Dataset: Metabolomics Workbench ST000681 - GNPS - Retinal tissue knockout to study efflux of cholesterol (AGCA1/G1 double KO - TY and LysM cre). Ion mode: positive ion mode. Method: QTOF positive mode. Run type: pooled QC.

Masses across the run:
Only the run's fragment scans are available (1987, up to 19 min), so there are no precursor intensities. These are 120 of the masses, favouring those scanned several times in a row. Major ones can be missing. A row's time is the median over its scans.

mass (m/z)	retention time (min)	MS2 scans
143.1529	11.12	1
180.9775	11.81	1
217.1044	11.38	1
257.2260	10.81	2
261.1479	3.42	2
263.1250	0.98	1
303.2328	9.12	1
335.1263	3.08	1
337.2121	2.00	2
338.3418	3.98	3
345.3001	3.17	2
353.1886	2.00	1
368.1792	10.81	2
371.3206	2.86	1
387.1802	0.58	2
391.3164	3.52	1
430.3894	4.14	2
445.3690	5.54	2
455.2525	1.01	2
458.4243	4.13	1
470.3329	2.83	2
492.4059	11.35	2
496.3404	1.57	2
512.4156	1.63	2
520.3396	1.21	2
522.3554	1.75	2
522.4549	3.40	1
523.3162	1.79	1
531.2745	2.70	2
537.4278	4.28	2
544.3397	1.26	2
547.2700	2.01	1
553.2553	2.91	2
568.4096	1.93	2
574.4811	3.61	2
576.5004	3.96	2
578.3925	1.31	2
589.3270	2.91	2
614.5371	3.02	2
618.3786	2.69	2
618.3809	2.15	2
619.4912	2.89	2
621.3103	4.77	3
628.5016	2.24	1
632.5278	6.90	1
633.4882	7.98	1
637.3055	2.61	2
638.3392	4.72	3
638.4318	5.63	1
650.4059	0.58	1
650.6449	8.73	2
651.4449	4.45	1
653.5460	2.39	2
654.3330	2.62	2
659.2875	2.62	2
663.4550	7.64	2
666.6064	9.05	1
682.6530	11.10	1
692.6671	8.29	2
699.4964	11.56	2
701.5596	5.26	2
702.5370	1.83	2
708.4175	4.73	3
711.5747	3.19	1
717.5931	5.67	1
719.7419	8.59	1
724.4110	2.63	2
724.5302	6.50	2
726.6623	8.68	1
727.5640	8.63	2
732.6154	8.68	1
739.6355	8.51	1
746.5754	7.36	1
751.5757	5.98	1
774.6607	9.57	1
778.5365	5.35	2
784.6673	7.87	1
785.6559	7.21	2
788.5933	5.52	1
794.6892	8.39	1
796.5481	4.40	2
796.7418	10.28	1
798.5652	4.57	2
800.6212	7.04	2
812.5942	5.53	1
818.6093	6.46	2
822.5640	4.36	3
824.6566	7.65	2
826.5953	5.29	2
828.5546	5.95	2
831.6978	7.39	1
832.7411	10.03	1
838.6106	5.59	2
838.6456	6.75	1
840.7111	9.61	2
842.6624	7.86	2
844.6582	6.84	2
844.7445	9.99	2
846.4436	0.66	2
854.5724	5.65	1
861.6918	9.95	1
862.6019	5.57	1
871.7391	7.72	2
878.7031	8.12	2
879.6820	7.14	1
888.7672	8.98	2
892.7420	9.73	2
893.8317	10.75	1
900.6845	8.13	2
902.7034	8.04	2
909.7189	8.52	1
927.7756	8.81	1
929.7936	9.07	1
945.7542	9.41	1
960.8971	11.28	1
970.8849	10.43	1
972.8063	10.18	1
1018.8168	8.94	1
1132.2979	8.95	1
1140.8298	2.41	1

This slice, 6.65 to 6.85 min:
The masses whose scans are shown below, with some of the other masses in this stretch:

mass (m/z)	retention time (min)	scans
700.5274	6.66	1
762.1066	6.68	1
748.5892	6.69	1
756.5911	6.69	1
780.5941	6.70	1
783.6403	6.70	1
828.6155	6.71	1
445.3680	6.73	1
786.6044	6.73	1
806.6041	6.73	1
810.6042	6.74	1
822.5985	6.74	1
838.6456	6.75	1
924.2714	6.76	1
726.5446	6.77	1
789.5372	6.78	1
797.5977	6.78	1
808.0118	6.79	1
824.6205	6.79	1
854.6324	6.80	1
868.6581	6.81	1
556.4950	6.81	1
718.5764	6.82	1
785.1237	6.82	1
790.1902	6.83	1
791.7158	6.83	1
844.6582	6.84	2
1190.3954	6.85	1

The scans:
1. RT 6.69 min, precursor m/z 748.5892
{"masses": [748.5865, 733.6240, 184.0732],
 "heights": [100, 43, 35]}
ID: Ion formula C41H83NO8P+; adduct and structure open. A better scan would help confirm this.

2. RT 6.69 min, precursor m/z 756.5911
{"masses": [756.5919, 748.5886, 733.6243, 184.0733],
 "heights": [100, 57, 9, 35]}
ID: Best ion formula, uncertain: C43H83NO7P+. A better scan would help confirm this.

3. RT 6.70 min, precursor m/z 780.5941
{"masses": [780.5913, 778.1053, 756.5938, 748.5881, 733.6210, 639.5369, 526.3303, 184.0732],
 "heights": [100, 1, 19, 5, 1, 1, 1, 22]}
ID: Assigned product ions: 639.5369 C42H71O4+, 184.0732 C5H15NO4P+. Best ion formula, uncertain: C45H83NO7P+.

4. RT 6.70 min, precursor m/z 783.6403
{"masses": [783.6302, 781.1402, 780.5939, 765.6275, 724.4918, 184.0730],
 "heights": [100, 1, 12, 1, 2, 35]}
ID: Assigned ions: 765.6275 C45H86N2O5P+, 184.0730 C5H15NO4P+. Fragments are those of a sphingomyelin. Mass fits SM 40:3;O2, C45H87N2O6P, as [M+H]+.

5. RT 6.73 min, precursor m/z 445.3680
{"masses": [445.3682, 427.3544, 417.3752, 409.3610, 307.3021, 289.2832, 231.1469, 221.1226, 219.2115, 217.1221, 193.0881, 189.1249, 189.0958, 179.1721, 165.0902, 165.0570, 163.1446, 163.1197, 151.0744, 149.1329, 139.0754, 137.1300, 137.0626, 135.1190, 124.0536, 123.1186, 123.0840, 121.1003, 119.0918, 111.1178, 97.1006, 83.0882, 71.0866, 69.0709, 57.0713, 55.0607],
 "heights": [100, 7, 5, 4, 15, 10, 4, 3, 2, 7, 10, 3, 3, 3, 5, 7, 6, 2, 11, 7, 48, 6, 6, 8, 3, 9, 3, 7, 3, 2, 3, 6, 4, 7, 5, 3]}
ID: Mass differences fit H2O to 427.3544. Likely formula C29H48O3 ([M+H]+, ion C29H49O3+). A better scan would help confirm this. (p = 0.70)

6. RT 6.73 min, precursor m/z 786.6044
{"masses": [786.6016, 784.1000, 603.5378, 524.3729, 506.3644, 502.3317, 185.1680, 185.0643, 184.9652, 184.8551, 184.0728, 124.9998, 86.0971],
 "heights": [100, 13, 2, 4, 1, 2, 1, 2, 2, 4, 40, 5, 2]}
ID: Fragments: 524.3729 C26H55NO7P+, 184.0728 C5H15NO4P+, 124.9998 C2H6O4P+, 86.0971 C5H12N+. PC 36:2, C44H84NO8P, [M+H]+; phosphatidylcholine by its class-specific fragments.

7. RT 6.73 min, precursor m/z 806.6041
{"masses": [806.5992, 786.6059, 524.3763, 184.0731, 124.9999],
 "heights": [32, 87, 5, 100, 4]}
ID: Level 4: C47H85NO7P+.

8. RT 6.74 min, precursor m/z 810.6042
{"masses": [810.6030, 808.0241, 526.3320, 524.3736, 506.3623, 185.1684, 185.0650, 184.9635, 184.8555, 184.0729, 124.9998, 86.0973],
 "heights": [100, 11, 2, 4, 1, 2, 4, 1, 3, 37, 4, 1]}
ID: Lipid: PC 38:4 (C46H84NO8P, [M+H]+).

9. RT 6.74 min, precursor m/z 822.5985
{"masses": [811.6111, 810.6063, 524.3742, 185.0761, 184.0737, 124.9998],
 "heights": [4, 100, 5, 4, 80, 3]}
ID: Assigned ions: 524.3742 C26H55NO7P+, 184.0737 C5H15NO4P+. Ion formula C47H85NO8P+; adduct and structure open.

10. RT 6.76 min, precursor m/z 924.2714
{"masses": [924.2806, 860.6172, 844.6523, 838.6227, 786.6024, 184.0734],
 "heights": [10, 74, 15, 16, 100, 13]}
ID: Likely siloxane background ion. A better scan would help confirm this. (p = 0.93)

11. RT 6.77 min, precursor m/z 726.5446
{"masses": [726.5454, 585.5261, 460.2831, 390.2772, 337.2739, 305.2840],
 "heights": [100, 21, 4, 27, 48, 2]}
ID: Fragment formulas: 585.5261 C39H69O3+, 460.2831 C23H43NO6P+, 337.2739 C21H37O3+. [M+H]+ of PE O-36:4, C41H76NO7P. (p = 0.99)

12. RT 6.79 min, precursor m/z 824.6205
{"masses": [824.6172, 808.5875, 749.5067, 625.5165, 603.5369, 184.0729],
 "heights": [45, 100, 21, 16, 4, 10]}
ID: Best ion formula, uncertain: C47H87NO8P+.

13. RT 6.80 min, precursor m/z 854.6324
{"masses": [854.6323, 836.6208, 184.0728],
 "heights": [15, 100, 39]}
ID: Mass differences fit H2O to 836.6208. Tentatively the lipid PC 40:4;O (C48H88NO9P, [M+H]+). (p = 0.67)

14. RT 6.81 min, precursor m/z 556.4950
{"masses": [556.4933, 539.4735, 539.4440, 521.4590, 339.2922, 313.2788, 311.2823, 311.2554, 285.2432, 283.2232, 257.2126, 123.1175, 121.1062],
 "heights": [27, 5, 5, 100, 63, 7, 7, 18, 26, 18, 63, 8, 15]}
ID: Fragments: 521.4590 C33H61O4+, 285.2432 C17H33O3+. Ion formula C33H66NO5+; adduct and structure open. (p = 1.00) Class: Glycerolipids.

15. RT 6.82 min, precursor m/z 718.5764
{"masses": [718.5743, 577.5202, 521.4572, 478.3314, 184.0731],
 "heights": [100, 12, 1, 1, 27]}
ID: Fragment formulas: 577.5202 C37H69O4+, 184.0731 C5H15NO4P+. ether phosphatidylcholine; PC O-32:1; C40H80NO7P; [M+H]+.

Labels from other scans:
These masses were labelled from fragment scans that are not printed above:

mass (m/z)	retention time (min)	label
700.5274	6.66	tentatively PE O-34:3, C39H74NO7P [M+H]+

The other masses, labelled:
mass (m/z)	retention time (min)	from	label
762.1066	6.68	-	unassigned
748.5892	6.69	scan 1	probably C41H83NO8P+
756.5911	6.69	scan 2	tentatively C43H83NO7P+
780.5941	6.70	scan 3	tentatively C45H83NO7P+
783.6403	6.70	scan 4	SM 40:3;O2, C45H87N2O6P [M+H]+
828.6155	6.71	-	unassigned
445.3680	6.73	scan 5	probably C29H48O3 [M+H]+
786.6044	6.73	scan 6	PC 36:2, C44H84NO8P [M+H]+
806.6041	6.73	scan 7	C47H85NO7P+
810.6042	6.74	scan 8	PC 38:4, C46H84NO8P [M+H]+
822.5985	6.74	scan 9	probably C47H85NO8P+
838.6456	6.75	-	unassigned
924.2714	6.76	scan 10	probably a siloxane background ion
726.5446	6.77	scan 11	PE O-36:4, C41H76NO7P [M+H]+
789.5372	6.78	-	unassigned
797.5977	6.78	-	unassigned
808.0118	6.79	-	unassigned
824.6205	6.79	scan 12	tentatively C47H87NO8P+
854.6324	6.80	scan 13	tentatively PC 40:4;O, C48H88NO9P [M+H]+
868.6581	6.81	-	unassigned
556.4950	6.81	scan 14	C33H66NO5+
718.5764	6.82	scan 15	PC O-32:1, C40H80NO7P [M+H]+
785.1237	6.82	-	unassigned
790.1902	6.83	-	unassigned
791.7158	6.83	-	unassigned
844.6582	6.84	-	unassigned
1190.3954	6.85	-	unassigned